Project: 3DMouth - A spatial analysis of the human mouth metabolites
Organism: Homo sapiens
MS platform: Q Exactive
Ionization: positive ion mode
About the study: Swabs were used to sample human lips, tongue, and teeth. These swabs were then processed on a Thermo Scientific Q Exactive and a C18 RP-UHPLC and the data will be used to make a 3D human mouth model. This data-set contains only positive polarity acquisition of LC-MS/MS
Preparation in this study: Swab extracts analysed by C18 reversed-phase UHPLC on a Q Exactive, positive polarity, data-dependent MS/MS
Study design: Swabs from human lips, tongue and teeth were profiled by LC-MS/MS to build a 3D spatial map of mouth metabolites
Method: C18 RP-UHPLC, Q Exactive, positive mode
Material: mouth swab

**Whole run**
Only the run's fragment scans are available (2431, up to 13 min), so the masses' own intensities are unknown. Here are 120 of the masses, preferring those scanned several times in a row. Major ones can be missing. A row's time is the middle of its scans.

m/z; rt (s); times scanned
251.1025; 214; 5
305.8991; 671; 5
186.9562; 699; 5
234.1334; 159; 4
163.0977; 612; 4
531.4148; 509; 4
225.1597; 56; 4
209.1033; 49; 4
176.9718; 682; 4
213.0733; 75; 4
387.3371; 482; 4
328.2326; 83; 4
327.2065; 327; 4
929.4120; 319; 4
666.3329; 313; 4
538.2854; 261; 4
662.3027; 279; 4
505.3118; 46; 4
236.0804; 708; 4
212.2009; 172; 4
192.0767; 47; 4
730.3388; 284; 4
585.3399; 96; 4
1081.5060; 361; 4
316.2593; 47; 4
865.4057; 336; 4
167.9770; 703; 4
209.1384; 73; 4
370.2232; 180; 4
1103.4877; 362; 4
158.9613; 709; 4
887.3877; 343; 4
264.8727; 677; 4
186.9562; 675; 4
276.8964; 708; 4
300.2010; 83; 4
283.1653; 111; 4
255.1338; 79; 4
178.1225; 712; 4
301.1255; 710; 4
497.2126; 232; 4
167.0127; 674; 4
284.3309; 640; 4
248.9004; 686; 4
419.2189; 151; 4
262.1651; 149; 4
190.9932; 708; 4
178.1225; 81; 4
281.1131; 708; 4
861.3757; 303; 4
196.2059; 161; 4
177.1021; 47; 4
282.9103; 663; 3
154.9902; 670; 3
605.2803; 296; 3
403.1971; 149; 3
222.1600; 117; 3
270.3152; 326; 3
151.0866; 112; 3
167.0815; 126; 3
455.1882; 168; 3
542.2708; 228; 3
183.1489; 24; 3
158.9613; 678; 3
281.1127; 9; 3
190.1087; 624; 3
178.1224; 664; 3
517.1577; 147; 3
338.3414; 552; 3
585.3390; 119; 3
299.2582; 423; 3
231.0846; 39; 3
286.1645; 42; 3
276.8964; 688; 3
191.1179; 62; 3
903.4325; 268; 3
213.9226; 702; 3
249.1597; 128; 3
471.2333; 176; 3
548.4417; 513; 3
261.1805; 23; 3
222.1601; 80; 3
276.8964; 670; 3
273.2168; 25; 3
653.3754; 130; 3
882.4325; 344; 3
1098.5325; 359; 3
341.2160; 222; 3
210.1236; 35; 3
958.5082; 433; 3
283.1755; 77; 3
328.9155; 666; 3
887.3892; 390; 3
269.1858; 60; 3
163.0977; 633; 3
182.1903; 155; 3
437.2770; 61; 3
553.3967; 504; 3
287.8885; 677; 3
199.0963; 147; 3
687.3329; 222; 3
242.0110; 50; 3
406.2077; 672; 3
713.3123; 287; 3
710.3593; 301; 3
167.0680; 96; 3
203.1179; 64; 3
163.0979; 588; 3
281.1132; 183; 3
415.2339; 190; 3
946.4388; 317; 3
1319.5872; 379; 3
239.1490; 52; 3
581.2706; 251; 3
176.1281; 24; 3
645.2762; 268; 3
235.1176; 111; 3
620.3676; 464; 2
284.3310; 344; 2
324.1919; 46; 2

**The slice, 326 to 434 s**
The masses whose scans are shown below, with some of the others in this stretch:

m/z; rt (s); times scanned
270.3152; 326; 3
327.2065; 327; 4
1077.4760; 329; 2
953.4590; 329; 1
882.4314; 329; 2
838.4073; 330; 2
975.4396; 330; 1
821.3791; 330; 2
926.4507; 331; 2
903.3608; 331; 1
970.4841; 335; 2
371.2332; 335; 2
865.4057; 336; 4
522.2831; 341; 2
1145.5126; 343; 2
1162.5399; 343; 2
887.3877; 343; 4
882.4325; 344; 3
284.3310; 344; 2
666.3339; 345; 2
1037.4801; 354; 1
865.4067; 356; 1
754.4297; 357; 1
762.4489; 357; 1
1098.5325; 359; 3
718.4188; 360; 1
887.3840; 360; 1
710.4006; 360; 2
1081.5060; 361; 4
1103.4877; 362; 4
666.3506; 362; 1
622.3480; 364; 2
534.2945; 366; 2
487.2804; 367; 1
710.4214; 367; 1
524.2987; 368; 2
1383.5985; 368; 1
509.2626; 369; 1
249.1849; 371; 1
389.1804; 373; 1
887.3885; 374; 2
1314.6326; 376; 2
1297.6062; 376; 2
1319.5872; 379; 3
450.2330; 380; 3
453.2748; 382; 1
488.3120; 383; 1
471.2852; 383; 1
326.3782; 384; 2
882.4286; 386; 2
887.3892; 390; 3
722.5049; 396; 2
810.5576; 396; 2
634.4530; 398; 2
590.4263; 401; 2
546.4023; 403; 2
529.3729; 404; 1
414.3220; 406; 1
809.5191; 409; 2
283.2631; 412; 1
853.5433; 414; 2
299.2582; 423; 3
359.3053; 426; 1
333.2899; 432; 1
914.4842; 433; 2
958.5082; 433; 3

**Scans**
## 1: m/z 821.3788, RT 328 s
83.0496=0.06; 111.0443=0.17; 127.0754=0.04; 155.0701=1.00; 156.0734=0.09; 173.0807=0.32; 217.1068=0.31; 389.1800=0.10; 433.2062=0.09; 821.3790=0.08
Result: Ion formula probably C38H61O19+.
Possible structures for C38H60O19 [M+H]+ (probability):
O=C1CCCCC(=O)OCCOCCOC(=O)CCCCC(=O)OCCOC(=O)CCCCC(=O)OCCOCCOC(=O)CCCCC(=O)OCCOCCO1 (in silico) 0.18
none of these 0.82

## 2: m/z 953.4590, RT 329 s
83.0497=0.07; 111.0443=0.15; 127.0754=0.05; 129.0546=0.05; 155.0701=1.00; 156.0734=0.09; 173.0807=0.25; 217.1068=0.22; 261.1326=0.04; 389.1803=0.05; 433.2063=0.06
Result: Ion C44H73O22+, likely [2M+H]+ of C22H36O11; structure open. Another ion of the same compound would help confirm this.

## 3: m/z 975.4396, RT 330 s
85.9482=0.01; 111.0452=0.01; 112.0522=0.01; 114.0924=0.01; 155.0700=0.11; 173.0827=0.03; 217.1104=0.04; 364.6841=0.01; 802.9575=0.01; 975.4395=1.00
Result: Appears at about the same time as scan 2, and the two masses fit one molecule, C22H36O11, as [2M+H]+ there and [2M+Na]+ here. So this ion is probably C44H72NaO22+.

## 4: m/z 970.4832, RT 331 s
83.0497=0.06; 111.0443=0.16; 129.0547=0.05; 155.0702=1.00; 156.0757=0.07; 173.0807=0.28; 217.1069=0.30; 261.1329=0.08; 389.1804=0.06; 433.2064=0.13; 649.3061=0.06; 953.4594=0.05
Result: Ion formula probably C44H76NO22+.

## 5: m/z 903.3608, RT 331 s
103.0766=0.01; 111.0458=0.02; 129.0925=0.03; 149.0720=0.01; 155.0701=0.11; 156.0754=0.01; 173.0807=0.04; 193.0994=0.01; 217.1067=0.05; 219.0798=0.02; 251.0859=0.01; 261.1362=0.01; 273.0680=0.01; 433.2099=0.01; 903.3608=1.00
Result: Ion C40H64KO20+, likely [M+K]+ of C40H64O20; structure open. Another ion of the same compound would help confirm this.

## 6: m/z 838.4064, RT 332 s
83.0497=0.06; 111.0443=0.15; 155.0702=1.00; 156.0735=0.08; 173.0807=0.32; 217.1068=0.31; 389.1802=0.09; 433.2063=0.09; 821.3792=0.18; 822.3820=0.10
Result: Losses from the precursor: NH3 to 821.3792. Ion C38H64NO19+, likely [M+NH4]+ of C38H60O19; structure open.

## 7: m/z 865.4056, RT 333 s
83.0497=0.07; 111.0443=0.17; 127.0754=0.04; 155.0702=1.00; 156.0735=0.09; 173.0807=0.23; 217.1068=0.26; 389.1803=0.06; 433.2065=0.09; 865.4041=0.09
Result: Comes out with scan 5, and the two masses fit one molecule, C40H64O20, as [M+K]+ there and [M+H]+ here. The ion is then C40H65O20+.

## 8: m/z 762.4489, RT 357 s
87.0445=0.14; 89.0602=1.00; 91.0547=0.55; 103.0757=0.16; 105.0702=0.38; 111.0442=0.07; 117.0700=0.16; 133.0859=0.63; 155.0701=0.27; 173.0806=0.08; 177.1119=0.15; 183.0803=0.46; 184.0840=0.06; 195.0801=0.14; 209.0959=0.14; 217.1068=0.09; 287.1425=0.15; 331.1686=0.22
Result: Fragments with one fitting formula: 117.0700 C9H9+, 105.0702 C8H9+, 91.0547 C7H7+, 89.0602 C4H9O2+, 87.0445 C4H7O2+. Formula: undetermined. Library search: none.

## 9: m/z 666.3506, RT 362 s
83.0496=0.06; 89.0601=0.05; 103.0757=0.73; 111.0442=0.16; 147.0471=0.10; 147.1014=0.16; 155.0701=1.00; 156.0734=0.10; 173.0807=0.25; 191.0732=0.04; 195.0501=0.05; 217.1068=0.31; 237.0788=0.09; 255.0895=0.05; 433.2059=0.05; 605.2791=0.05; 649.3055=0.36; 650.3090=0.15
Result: Ion formula probably C27H56NO17+.

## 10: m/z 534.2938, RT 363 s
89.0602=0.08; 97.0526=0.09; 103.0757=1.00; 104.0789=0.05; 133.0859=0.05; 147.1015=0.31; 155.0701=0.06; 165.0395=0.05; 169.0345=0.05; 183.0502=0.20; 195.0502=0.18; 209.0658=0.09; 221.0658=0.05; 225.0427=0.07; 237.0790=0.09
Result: Ion formula probably C22H48NO11S+. This scan alone may not settle the call.

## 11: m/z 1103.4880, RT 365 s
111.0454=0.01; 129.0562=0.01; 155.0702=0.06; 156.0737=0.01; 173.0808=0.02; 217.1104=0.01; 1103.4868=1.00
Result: Ion formula probably C52H79O25+. This scan alone may not settle the call.
Possible structures for C52H78O25 [M+H]+ (probability):
COCC1OC(OC2C(COCc3ccccc3)OC(C)C(OC)C2OC)C(OC)C(OC)C1OC1OC(CO)C(OC2OC(CO)C(OC3OC4COC(c5ccccc5)OC4C(O)C3O)C(O)C2O)C(OC)C1OC 0.11
none of these 0.89

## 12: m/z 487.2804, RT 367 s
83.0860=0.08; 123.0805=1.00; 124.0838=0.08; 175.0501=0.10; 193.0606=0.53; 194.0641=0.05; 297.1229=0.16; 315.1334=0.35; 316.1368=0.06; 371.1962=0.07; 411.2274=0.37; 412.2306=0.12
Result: Ion formula probably C25H44O7P+. Another ion of the same compound would help confirm this.

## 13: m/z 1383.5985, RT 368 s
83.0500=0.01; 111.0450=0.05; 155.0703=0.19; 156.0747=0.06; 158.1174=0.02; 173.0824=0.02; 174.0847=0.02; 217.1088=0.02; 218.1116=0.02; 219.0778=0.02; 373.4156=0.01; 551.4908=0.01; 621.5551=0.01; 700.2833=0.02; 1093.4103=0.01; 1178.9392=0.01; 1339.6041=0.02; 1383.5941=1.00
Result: Fragments with one fitting formula: 111.0450 C6H7O2+, 83.0500 C5H7O+. Formula: undetermined. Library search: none.

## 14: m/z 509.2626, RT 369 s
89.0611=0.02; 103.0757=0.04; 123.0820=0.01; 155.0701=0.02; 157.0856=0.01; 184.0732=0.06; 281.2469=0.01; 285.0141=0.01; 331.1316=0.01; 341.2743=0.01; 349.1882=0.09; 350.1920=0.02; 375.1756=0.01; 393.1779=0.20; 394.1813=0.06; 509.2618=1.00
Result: Ion C27H38N2NaO6+, likely [M+Na]+ of C27H38N2O6; structure open. Another ion of the same compound would help confirm this.

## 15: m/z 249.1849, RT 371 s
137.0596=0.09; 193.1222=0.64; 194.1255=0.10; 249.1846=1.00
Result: Losses from the precursor: C4H8 to 193.1222. Likely 3',5'-Bis(tert-butyl)-4'-hydroxyacetophenone, CC(=O)c1cc(C(C)(C)C)c(O)c(C(C)(C)C)c1 (C16H24O2, [M+H]+).
Possible structures for C16H24O2 [M+H]+ (probability):
3',5'-Bis(tert-butyl)-4'-hydroxyacetophenone, CC(=O)c1cc(C(C)(C)C)c(O)c(C(C)(C)C)c1 0.86
1-(3,5-dibutyl-4-hydroxyphenyl)ethanone, CCCCc1cc(C(C)=O)cc(CCCC)c1O 0.04
none of these 0.10

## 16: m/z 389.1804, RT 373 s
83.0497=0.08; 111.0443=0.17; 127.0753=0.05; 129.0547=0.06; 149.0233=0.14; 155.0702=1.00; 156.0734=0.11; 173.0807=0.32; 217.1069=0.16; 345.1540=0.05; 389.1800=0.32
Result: [M+H]+ of C18H28O9; best candidate, uncertain: 1,4,7,14,17-pentaoxacyclotricosane-8,13,18,23-tetrone, O=C1CCCCC(=O)OCCOC(=O)CCCCC(=O)OCCOCCO1.
Possible structures for C18H28O9 [M+H]+ (probability):
1,4,7,14,17-pentaoxacyclotricosane-8,13,18,23-tetrone, O=C1CCCCC(=O)OCCOC(=O)CCCCC(=O)OCCOCCO1 0.65
none of these 0.35

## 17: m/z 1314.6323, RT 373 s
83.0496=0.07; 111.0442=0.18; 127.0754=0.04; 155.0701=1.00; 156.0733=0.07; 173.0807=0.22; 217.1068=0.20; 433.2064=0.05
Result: Ion C60H100NO30+, likely [2M+NH4]+ of C30H48O15; structure open. Likely class: Carboxylic acids and derivatives. Another ion of the same compound would help confirm this.

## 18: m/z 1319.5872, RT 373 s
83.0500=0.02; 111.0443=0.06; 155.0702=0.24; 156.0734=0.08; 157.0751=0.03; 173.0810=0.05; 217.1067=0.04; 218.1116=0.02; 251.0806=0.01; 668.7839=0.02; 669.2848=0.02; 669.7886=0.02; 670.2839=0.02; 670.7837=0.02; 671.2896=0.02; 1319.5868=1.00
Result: Appears at about the same time as scan 17, and together they fit one molecule, C30H48O15, as [2M+NH4]+ there and [2M+Na]+ here. The ion is then C60H96NaO30+.

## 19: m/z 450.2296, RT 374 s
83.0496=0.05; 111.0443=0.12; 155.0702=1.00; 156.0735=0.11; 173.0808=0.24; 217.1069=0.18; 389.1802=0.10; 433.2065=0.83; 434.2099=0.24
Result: Losses from the precursor: NH3 to 433.2065. Likely 1,4,7,14,17,20-hexaoxacyclohexacosane-8,13,21,26-tetrone, O=C1CCCCC(=O)OCCOCCOC(=O)CCCCC(=O)OCCOCCO1 (C20H32O10, [M+NH4]+). Likely class: Carboxylic acids and derivatives.
Possible structures for C20H32O10 [M+NH4]+ (probability):
1,4,7,14,17,20-hexaoxacyclohexacosane-8,13,21,26-tetrone, O=C1CCCCC(=O)OCCOCCOC(=O)CCCCC(=O)OCCOCCO1 0.74
none of these 0.26

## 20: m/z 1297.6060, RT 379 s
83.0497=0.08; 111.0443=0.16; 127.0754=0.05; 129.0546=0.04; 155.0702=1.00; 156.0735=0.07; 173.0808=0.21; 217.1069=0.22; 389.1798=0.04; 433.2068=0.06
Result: Comes out with scan 17, and together they fit one molecule, C30H48O15, as [2M+NH4]+ there and [2M+H]+ here. That would make the ion C60H97O30+.

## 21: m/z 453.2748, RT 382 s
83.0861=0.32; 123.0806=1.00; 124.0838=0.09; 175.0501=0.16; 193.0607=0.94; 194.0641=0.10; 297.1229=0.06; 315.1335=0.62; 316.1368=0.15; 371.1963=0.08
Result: Ion formula probably C27H37N2O4+.

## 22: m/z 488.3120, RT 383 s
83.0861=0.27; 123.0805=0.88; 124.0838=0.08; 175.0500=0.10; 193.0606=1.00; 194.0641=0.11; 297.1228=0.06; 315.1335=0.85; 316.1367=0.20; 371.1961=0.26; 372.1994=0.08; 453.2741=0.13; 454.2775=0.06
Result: Losses from the precursor: H2O + NH3 to 453.2741. Ion C27H42N3O5+, likely [M+NH4]+ of C27H38N2O5; structure open.

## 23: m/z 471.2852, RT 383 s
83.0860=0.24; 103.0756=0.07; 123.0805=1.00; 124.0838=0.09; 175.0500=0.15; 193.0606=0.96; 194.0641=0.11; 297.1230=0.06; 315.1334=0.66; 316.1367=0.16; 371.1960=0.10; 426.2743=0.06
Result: Elutes with scan 22, and the two masses fit one molecule, C27H38N2O5, as [M+NH4]+ there and [M+H]+ here. So this ion is probably C27H39N2O5+.

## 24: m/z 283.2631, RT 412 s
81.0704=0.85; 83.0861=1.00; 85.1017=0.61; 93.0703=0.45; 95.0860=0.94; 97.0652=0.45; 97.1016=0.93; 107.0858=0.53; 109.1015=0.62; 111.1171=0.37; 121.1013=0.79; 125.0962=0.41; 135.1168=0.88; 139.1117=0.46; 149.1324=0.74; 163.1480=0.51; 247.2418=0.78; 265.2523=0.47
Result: The ion is C18H35O2+.

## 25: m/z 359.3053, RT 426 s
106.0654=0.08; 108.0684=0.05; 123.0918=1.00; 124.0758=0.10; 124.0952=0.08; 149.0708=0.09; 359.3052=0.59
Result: Ion C23H39N2O+, likely [M+H]+ of C23H38N2O; structure open. Likely class: Benzene and substituted derivatives.

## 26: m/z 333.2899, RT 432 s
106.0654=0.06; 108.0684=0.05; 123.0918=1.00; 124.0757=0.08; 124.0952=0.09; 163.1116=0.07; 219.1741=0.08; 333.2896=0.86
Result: Ion C21H37N2O+, likely [M+H]+ of C21H36N2O; structure open. Likely class: Benzene and substituted derivatives.
Possible structures for C21H36N2O [M+H]+ (probability):
N-(3-amino-4-methylphenyl)tetradecanamide, CCCCCCCCCCCCCC(=O)Nc1ccc(C)c(N)c1 0.15
CCCCCCCCCCCCCC(=O)Nc1cc(N)ccc1C (in silico) 0.03
none of these 0.82

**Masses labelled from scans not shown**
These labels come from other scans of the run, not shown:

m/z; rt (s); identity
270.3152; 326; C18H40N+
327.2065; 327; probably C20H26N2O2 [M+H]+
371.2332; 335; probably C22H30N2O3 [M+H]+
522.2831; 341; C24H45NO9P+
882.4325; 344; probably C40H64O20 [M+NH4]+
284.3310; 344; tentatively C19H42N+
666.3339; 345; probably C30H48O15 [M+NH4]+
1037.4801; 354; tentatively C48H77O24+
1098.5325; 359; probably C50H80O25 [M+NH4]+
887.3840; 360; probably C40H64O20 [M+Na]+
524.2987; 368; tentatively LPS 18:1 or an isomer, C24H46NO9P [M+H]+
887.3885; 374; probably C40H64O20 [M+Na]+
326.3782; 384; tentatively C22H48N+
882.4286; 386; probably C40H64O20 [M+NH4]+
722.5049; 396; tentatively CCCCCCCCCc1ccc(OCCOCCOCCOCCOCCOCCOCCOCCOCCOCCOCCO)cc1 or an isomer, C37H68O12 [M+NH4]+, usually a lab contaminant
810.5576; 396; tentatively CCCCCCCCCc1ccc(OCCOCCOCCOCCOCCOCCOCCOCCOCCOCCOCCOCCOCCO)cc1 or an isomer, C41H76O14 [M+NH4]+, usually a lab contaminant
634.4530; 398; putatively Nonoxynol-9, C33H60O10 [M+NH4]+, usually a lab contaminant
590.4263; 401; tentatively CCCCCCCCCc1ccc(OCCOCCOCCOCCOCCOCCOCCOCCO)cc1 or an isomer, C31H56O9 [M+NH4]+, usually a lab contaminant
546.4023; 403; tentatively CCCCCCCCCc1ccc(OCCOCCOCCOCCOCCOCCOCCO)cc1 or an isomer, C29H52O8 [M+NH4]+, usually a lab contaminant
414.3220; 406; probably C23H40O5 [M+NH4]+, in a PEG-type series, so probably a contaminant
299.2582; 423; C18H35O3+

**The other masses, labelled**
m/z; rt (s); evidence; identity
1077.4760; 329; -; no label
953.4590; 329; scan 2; probably C22H36O11 [2M+H]+
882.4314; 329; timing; probably [M+NH4]+ of the molecule that gives 903.3608 (C40H64O20)
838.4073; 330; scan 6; probably C38H60O19 [M+NH4]+
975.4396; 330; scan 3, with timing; probably [2M+Na]+ of the molecule that gives 953.4590 (C22H36O11)
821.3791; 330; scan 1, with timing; probably [M+H]+ of the molecule that gives 838.4073 (C38H60O19)
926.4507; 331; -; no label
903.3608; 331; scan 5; probably C40H64O20 [M+K]+
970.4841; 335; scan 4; tentatively C44H76NO22+
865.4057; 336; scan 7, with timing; probably [M+H]+ of the molecule that gives 903.3608 (C40H64O20)
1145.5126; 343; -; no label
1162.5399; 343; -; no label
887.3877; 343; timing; probably [M+Na]+ of the molecule that gives 882.4325 (C40H64O20)
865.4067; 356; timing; probably [M+H]+ of the molecule that gives 887.3840 (C40H64O20)
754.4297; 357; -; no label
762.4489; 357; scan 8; no label
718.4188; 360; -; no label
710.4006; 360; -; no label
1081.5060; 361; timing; probably [M+H]+ of the molecule that gives 1098.5325 (C50H80O25)
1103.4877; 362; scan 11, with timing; tentatively C52H79O25+, though it may just be [M+Na]+ of the molecule that gives 1098.5325 (C50H80O25)
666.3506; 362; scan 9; tentatively C27H56NO17+
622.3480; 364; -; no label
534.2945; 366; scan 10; tentatively C22H48NO11S+
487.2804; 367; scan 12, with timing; tentatively C25H44O7P+, though it may just be [M+H]+ of the molecule that gives 509.2626 (C27H38N2O6)
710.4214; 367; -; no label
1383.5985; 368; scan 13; no label
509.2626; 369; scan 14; probably C27H38N2O6 [M+Na]+
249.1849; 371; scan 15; likely 3',5'-Bis(tert-butyl)-4'-hydroxyacetophenone, C16H24O2 [M+H]+, usually a lab contaminant
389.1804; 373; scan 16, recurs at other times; tentatively 1,4,7,14,17-pentaoxacyclotricosane-8,13,18,23-tetrone, C18H28O9 [M+H]+, usually a lab contaminant (perhaps background, or a peak's tail)
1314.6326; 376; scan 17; probably C30H48O15 [2M+NH4]+
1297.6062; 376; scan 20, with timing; probably [2M+H]+ of the molecule that gives 1314.6326 (C30H48O15)
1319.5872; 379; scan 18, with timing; probably [2M+Na]+ of the molecule that gives 1314.6326 (C30H48O15)
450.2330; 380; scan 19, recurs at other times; likely 1,4,7,14,17,20-hexaoxacyclohexacosane-8,13,21,26-tetrone, C20H32O10 [M+NH4]+, usually a lab contaminant (perhaps background, or a peak's tail)
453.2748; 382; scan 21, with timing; probably [M+H-H2O]+ of the molecule that gives 488.3120 (C27H38N2O5)
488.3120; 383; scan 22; probably C27H38N2O5 [M+NH4]+
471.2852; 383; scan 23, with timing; probably [M+H]+ of the molecule that gives 488.3120 (C27H38N2O5)
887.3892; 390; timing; probably [M+Na]+ of the molecule that gives 882.4286 (C40H64O20)
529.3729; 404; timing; probably [M+H]+ of the molecule that gives 546.4023 (tentatively CCCCCCCCCc1ccc(OCCOCCOCCOCCOCCOCCOCCO)cc1 or an isomer), usually a lab contaminant
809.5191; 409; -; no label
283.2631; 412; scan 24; C18H35O2+
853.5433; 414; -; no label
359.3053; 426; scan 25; probably C23H38N2O [M+H]+
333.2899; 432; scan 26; probably C21H36N2O [M+H]+
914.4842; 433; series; likely an ethoxylated polymer, in a series 44.026 Da apart in neutral mass
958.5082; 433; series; likely an ethoxylated polymer, in a series 44.026 Da apart in neutral mass

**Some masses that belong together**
- At 329 s, 2 masses probably come from one molecule, C22H36O11: 953.4590 [2M+H]+ and 975.4396 [2M+Na]+.
- At 330 s, 2 masses probably come from one molecule, C38H60O19: 838.4073 [M+NH4]+ and 821.3791 [M+H]+.
- At 331 s, 3 masses probably come from one molecule, C40H64O20: 903.3608 [M+K]+, 865.4057 [M+H]+ and 882.4314 [M+NH4]+.
- At 344 s, 2 masses probably come from one molecule, C40H64O20: 882.4325 [M+NH4]+ and 887.3877 [M+Na]+.
- At 359 s, 2 masses probably come from one molecule, C50H80O25: 1098.5325 [M+NH4]+ and 1081.5060 [M+H]+.
- At 360 s, 2 masses probably come from one molecule, C40H64O20: 887.3840 [M+Na]+ and 865.4067 [M+H]+.
- At 376 s, 3 masses probably come from one molecule, C30H48O15: 1314.6326 [2M+NH4]+, 1297.6062 [2M+H]+ and 1319.5872 [2M+Na]+.
- At 383 s, 3 masses probably come from one molecule, C27H38N2O5: 488.3120 [M+NH4]+, 471.2852 [M+H]+ and 453.2748 [M+H-H2O]+.
- At 386 s, 2 masses probably come from one molecule, C40H64O20: 882.4286 [M+NH4]+ and 887.3892 [M+Na]+.
- At 403 s, 2 masses probably come from one molecule, tentatively CCCCCCCCCc1ccc(OCCOCCOCCOCCOCCOCCOCCO)cc1 or an isomer (C29H52O8), usually a lab contaminant: 546.4023 [M+NH4]+ and 529.3729 [M+H]+.